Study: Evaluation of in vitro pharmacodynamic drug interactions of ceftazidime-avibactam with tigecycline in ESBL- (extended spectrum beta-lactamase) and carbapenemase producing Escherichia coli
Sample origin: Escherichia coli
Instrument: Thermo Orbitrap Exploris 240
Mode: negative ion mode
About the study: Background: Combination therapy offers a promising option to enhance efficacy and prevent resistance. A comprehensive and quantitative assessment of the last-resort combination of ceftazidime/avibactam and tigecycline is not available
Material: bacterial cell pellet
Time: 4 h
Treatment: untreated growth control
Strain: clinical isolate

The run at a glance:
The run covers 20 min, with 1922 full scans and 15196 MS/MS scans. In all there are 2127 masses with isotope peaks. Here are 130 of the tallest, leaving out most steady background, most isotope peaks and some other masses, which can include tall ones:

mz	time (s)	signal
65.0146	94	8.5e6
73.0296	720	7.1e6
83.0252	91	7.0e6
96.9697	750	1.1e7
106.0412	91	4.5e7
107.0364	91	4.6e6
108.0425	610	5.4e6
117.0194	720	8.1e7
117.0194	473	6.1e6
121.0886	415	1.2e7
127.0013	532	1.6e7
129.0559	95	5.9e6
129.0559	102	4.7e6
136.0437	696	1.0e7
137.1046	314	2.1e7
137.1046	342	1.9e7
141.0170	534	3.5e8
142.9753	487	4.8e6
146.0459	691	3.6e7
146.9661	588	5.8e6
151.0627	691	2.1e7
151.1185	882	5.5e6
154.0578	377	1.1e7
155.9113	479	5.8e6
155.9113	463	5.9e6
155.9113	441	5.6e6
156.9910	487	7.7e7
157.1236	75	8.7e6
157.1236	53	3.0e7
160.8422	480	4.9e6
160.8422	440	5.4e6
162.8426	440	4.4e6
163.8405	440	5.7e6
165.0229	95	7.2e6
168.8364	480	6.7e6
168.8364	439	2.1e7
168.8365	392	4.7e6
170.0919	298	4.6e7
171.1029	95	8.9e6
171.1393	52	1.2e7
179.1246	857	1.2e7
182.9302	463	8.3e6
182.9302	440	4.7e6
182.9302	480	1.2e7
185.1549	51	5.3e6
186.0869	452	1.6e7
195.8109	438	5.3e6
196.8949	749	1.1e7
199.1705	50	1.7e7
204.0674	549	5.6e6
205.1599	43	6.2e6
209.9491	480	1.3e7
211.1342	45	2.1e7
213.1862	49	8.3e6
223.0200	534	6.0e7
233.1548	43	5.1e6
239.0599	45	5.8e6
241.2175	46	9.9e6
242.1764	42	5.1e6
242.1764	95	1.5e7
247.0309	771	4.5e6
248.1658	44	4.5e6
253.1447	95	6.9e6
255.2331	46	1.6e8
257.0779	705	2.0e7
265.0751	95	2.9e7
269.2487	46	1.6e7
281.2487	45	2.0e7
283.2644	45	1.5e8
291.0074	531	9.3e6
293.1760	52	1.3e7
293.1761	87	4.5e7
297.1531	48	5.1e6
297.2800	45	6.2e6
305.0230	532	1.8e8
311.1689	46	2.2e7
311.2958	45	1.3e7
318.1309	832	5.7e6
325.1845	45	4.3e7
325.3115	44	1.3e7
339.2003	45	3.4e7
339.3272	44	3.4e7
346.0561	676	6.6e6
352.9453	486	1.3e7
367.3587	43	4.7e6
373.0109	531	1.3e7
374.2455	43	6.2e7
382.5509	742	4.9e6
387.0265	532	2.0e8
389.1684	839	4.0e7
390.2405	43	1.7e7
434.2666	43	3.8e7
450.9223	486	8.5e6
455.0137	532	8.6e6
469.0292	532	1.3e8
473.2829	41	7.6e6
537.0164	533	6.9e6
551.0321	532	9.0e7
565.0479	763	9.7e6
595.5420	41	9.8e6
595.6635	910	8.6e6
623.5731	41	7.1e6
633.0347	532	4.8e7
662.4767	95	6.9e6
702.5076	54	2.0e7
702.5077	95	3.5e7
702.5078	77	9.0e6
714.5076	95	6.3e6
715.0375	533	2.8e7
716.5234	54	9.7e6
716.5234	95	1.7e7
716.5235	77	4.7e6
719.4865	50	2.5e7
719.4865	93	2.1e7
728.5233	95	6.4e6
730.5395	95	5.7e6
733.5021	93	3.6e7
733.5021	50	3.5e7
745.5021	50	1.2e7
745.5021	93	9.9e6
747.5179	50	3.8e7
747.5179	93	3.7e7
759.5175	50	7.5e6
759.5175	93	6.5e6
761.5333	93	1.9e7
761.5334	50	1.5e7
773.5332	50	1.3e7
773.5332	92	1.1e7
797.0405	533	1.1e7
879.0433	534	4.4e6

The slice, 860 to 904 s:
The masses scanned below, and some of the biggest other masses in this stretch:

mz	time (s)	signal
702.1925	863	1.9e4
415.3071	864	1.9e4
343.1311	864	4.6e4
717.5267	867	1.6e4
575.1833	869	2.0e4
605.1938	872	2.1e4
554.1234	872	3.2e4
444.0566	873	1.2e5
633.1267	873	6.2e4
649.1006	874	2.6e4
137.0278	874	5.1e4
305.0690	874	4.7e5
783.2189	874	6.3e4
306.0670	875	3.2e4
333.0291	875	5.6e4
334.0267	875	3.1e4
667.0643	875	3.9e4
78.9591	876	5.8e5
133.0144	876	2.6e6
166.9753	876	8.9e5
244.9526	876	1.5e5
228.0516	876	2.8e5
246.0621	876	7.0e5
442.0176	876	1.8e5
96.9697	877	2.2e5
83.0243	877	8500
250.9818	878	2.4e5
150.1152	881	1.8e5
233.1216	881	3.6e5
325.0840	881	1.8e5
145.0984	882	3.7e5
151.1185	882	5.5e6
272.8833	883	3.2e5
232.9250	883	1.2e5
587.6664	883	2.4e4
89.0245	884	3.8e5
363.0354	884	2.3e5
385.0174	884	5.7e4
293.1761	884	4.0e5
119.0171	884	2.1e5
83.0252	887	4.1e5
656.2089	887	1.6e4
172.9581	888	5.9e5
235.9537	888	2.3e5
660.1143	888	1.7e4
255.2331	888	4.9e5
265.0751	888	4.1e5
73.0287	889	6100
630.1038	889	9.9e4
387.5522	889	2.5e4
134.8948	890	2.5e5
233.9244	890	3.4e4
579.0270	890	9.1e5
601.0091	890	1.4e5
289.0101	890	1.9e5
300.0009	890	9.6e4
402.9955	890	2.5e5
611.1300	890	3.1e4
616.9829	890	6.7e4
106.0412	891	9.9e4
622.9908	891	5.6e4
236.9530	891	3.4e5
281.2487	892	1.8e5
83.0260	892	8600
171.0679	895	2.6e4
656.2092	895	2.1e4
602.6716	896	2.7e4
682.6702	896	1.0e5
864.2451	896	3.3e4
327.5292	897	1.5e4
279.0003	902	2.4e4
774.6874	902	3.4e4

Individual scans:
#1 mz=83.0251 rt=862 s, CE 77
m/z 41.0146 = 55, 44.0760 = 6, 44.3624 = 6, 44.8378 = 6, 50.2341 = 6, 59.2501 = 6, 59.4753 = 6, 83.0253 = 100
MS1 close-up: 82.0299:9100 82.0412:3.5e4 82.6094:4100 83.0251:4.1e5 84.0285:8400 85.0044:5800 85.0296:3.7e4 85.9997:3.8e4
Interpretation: C3H3N2O-; most likely C3H4N2O as [M-H]-. No structure assigned. A better scan would help confirm this.
Candidates for C3H4N2O [M-H]-, with the chance of each:
N-cyanoacetamide, CC(=O)NC#N (19%)
not listed (81%)

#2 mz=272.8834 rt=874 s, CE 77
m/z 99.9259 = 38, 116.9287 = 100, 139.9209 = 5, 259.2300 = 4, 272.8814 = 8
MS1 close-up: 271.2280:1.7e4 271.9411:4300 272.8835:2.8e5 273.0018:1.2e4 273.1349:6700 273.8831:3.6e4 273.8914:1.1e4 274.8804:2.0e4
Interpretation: Reads as inorganic or metal-containing ion. A better scan would help confirm this.

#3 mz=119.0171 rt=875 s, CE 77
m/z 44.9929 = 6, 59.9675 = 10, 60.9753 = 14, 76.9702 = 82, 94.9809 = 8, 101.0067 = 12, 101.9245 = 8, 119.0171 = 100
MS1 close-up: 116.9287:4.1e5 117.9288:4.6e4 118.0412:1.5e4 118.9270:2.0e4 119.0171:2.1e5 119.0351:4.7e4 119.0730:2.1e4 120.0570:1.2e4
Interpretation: Best ion formula, uncertain: C4H7O2S-.
Peak formulas, by exact mass:
60.9753 CHOS- loss of C3H6O
76.9702 CHO2S- loss of C3H6
101.0067 C4H5OS- loss of H2O
119.0171 C4H7O2S- (precursor)

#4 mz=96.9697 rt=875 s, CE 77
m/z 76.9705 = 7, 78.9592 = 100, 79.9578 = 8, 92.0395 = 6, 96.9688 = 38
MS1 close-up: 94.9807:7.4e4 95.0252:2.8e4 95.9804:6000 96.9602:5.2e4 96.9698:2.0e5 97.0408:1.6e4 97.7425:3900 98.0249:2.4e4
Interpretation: Composition CH2ClO3-; not identified further. A better scan would help confirm this.
Candidates for CH3ClO3 [M-H]-, with the chance of each:
chloromethanetriol, OC(O)(O)Cl (22%)
not listed (78%)
Peak formulas, by exact mass:
78.9592 CClO2- loss of H2O
96.9688 CH2ClO3- (precursor)

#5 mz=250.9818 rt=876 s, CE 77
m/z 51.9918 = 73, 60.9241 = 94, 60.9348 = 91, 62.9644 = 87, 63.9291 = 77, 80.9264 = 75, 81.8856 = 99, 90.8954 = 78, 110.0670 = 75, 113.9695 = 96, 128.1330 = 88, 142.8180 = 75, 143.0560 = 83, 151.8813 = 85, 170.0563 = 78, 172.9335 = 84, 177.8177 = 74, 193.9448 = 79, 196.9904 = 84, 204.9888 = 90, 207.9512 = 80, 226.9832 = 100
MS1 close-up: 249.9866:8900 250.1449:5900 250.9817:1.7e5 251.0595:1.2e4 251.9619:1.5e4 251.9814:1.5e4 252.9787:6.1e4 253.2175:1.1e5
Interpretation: Reads as inorganic or metal-containing ion.

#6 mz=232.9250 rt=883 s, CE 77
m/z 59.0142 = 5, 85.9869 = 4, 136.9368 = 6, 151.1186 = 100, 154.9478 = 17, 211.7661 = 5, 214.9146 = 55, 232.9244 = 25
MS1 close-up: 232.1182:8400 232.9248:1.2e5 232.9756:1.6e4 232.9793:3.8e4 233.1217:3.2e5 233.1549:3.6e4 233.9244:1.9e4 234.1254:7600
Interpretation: Reads as inorganic or metal-containing ion. The spectrum may be mixed.

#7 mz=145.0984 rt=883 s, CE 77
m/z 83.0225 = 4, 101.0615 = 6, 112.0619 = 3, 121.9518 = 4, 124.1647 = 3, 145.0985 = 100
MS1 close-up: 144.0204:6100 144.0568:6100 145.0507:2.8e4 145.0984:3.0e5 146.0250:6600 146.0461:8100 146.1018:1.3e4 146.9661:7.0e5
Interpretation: C6H13N2O2-; most likely C6H14N2O2 as [M-H]-. No structure assigned.

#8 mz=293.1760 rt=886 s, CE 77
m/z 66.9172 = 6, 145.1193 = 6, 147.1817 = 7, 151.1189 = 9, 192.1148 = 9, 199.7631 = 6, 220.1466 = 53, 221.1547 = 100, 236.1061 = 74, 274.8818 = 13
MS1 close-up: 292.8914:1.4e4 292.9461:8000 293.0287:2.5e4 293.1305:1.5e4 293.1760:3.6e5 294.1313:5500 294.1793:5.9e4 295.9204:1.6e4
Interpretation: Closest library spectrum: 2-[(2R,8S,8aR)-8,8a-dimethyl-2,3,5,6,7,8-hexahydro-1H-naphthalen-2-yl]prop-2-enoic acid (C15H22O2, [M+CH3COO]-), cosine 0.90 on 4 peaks; too weak to name it. Candidate ion formulas, none certain: C17H25O4- 0.86.

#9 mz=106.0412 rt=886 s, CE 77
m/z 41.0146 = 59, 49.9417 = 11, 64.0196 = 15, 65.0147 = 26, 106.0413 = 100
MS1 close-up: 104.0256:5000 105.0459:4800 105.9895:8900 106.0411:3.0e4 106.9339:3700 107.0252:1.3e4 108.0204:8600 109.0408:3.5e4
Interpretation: Composition C5H4N3-; not identified further.
Peak formulas, by exact mass:
64.0196 C4H2N- loss of CH2N2
65.0147 C3HN2- loss of C2H3N
106.0413 C5H4N3- (precursor)

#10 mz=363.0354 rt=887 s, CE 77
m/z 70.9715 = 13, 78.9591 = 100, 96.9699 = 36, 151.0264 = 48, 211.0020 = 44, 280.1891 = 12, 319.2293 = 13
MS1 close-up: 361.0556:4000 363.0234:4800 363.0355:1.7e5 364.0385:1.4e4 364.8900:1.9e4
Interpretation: Composition C10H12N4O9P-; not identified further.
Peak formulas, by exact mass:
78.9591 O3P-
96.9699 H2O4P-
151.0264 C5H3N4O2-

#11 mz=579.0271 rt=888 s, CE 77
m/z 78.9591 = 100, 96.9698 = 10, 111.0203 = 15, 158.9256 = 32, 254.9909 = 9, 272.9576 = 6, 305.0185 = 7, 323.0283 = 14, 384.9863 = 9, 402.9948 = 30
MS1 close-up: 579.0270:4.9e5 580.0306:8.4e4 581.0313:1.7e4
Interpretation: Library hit: Uridine 5'-diphosphoglucuronic acid; C15H22N2O18P2; [M-H]-; O=P(O)(OCC1OC(n2ccc(O)nc2=O)C(O)C1O)OP(=O)(O)OC1OC(C(=O)O)C(O)C(O)C1O. A positional isomer or stereoisomer could give the same spectrum.
Peak formulas, by exact mass:
78.9591 O3P-
96.9698 H2O4P-
111.0203 C4H3N2O2-
254.9909 C6H8O9P-
305.0185 C9H10N2O8P-
323.0283 C9H12N2O9P-
402.9948 C9H13N2O12P2-

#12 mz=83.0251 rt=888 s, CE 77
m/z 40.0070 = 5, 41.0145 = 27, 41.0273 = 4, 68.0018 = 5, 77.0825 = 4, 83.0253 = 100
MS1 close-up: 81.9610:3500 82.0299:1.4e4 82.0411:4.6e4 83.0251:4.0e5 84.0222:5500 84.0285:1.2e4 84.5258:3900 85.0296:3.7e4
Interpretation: C3H3N2O-; most likely C3H4N2O as [M-H]-. No structure assigned.
Candidates for C3H4N2O [M-H]-, with the chance of each:
N-cyanoacetamide, CC(=O)NC#N (43%)
not listed (57%)
Peak formulas, by exact mass:
68.0018 C2N2O-•
83.0253 C3H3N2O- (precursor)

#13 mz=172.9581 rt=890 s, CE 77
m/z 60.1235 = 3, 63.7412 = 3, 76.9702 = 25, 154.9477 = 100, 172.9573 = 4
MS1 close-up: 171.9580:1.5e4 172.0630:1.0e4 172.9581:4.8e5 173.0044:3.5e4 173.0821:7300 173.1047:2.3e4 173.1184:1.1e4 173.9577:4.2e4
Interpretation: Best ion formula, uncertain: C2H5O5S2-. A better scan would help confirm this.
Peak formulas, by exact mass:
76.9702 CHO2S- loss of CH4O3S
154.9477 C2H3O4S2- loss of H2O
172.9573 C2H5O5S2- (precursor)

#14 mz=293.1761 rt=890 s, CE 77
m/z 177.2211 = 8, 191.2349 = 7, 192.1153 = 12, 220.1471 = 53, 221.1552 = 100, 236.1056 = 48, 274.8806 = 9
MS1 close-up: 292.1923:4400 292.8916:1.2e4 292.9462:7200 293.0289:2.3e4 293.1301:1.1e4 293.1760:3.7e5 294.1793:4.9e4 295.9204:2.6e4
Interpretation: The ion is best explained as C17H25O4-.
Peak formulas, by exact mass:
192.1153 C12H16O2-•
220.1471 C14H20O2-•
221.1552 C14H21O2- loss of C3H4O2
236.1056 C13H16O4-•

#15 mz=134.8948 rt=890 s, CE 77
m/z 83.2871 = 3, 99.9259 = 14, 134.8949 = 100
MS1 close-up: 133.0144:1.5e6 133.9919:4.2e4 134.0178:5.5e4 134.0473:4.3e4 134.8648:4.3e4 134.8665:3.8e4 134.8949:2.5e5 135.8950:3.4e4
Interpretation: Reads as inorganic or metal-containing ion. A better scan would help confirm this.

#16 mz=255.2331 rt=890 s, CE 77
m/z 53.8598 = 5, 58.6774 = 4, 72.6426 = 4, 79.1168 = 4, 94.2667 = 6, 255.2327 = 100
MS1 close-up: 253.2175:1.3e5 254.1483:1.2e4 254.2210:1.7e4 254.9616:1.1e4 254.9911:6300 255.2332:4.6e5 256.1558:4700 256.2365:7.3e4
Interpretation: Best ion formula, uncertain: C16H31O2-. A better scan would help confirm this.

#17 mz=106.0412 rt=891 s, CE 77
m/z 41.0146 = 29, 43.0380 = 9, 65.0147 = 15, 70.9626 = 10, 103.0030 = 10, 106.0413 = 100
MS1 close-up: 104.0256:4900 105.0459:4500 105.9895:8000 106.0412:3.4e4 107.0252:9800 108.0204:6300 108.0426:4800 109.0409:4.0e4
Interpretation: C5H4N3-; most likely C5H5N3 as [M-H]-. No structure assigned.
Peak formulas, by exact mass:
65.0147 C3HN2- loss of C2H3N
106.0413 C5H4N3- (precursor)

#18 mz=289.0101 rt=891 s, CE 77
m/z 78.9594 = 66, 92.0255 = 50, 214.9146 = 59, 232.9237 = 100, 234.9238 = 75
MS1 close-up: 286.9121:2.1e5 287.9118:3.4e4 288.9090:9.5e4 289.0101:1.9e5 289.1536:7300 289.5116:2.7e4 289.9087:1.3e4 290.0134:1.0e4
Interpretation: Reads as inorganic or metal-containing ion.

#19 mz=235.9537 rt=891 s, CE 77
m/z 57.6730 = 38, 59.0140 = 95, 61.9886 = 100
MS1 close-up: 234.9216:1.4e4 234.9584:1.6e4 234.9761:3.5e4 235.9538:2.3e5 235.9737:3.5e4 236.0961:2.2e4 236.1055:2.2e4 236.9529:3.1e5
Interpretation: Reads as inorganic or metal-containing ion. A better scan would help confirm this.

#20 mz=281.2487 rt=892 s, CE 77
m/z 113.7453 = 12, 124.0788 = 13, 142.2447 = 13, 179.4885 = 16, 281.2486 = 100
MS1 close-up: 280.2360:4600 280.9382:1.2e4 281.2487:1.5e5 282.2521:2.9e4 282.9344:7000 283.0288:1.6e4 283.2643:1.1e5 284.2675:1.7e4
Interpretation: Composition C18H33O2-; not identified further. A better scan would help confirm this.

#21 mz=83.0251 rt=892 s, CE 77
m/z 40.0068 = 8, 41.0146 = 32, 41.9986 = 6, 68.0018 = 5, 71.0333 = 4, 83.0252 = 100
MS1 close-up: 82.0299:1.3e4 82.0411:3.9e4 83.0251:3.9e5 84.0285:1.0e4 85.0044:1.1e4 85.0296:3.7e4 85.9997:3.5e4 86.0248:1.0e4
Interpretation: C3H3N2O-; most likely C3H4N2O as [M-H]-. No structure assigned.
Candidates for C3H4N2O [M-H]-, with the chance of each:
N-cyanoacetamide, CC(=O)NC#N (43%)
not listed (57%)
Peak formulas, by exact mass:
41.9986 CNO- loss of C2H3N
68.0018 C2N2O-•
83.0252 C3H3N2O- (precursor)

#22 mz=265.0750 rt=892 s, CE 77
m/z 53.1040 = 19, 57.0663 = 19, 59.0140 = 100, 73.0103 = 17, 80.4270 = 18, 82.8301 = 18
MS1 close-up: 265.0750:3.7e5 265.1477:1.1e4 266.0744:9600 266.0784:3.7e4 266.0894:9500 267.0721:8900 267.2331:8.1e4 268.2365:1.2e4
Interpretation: Best ion formula, uncertain: C10H17O6S-.
Candidates for C10H18O6S [M-H]-, with the chance of each:
CC1C(SCCC(=O)O)OC(CO)C(O)C1O (12%)
not listed (88%)
Peak formulas, by exact mass:
59.0140 C2H3O2-

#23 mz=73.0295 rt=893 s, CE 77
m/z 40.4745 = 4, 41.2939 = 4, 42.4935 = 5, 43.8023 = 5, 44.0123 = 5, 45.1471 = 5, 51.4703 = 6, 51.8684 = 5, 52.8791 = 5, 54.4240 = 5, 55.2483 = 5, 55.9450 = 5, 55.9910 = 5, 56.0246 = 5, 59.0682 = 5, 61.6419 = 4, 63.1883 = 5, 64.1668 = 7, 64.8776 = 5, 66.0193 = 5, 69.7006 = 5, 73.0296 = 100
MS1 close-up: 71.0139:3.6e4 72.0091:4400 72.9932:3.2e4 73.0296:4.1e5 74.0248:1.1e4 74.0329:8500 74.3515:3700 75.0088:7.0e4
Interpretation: Best ion formula, uncertain: C3H5O2-.

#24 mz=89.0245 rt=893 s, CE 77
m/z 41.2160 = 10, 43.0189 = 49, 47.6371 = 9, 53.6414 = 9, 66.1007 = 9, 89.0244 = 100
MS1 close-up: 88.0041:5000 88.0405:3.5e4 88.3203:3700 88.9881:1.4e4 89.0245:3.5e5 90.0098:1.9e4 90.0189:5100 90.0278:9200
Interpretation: Composition C3H5O3-; not identified further. A better scan would help confirm this.
Peak formulas, by exact mass:
43.0189 C2H3O- loss of CH2O2
89.0244 C3H5O3- (precursor)

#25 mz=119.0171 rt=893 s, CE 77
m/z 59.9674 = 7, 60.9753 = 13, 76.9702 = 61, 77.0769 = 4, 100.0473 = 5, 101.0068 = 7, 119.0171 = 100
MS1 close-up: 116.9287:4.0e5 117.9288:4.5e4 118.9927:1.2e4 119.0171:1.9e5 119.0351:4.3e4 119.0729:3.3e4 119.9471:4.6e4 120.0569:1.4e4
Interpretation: Best ion formula, uncertain: C4H7O2S-.
Peak formulas, by exact mass:
60.9753 CHOS- loss of C3H6O
76.9702 CHO2S- loss of C3H6
101.0068 C4H5OS- loss of H2O
119.0171 C4H7O2S- (precursor)

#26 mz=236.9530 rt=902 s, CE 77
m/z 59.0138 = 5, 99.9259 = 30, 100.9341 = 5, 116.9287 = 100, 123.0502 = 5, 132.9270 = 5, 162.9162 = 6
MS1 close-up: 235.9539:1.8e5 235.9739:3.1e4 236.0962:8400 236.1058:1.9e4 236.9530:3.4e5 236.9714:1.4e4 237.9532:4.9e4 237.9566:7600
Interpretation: Reads as inorganic or metal-containing ion. A better scan would help confirm this.

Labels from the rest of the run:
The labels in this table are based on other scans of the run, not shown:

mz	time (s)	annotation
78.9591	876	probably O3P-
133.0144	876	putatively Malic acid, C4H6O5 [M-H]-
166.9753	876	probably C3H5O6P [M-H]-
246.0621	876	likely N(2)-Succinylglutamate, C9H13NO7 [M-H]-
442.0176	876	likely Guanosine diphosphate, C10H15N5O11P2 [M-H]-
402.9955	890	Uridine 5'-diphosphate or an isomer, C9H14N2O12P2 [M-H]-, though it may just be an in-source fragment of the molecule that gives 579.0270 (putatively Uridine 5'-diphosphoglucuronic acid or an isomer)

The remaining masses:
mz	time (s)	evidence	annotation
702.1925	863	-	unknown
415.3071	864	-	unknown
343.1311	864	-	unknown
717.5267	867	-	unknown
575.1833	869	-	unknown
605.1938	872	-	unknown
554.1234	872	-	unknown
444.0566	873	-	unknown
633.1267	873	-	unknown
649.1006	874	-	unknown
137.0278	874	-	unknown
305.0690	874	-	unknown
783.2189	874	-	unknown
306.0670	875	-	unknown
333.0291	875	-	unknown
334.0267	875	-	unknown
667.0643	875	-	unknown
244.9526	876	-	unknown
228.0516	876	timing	probably [M-H-H2O]- of the molecule that gives 246.0621 (likely N(2)-Succinylglutamate)
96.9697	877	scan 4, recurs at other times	probably CH2ClO3- (perhaps background, or a peak's tail)
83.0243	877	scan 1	probably C3H4N2O [M-H]-
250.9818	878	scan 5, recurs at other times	probably an inorganic or metal-containing ion (perhaps background, or a peak's tail)
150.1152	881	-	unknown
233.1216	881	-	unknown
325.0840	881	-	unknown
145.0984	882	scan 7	probably C6H14N2O2 [M-H]-
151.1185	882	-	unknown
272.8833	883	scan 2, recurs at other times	probably an inorganic or metal-containing ion (perhaps background, or a peak's tail)
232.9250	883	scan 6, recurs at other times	probably an inorganic or metal-containing ion (perhaps background, or a peak's tail)
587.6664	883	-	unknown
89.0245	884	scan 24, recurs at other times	probably C3H5O3- (perhaps background, or a peak's tail)
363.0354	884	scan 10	C10H12N4O9P-
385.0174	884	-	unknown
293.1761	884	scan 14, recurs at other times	C17H25O4- (perhaps background, or a peak's tail)
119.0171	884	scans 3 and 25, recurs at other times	tentatively C4H7O2S- (perhaps background, or a peak's tail)
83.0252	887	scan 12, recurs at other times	probably C3H4N2O [M-H]- (perhaps background, or a peak's tail)
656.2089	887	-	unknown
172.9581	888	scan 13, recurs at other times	tentatively C2H5O5S2- (perhaps background, or a peak's tail)
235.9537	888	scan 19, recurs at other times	probably an inorganic or metal-containing ion (perhaps background, or a peak's tail)
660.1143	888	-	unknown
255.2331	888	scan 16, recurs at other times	tentatively C16H31O2- (perhaps background, or a peak's tail)
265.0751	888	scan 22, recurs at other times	tentatively C10H17O6S- (perhaps background, or a peak's tail)
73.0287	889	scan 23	tentatively C3H5O2-
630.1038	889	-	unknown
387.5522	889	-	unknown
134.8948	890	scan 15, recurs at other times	probably an inorganic or metal-containing ion (perhaps background, or a peak's tail)
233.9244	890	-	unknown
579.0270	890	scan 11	putatively Uridine 5'-diphosphoglucuronic acid or an isomer, C15H22N2O18P2 [M-H]-
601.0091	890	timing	probably [M+Na-2H]- of the molecule that gives 579.0270 (putatively Uridine 5'-diphosphoglucuronic acid or an isomer)
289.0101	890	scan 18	probably an inorganic or metal-containing ion
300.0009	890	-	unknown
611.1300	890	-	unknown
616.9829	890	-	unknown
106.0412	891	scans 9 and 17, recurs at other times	probably C5H5N3 [M-H]- (perhaps background, or a peak's tail)
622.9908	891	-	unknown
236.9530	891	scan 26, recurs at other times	probably an inorganic or metal-containing ion (perhaps background, or a peak's tail)
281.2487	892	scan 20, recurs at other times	probably C18H33O2- (perhaps background, or a peak's tail)
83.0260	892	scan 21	probably C3H4N2O [M-H]-
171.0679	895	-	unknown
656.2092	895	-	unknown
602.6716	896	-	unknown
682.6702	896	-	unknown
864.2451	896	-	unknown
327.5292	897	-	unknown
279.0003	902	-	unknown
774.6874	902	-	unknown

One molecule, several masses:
- At 876 s, 2 masses probably come from one molecule, likely N(2)-Succinylglutamate (C9H13NO7): 246.0621 [M-H]- and 228.0516 [M-H-H2O]-.
- At 890 s, 2 masses probably come from one molecule, putatively Uridine 5'-diphosphoglucuronic acid or an isomer (C15H22N2O18P2): 579.0270 [M-H]- and 601.0091 [M+Na-2H]-.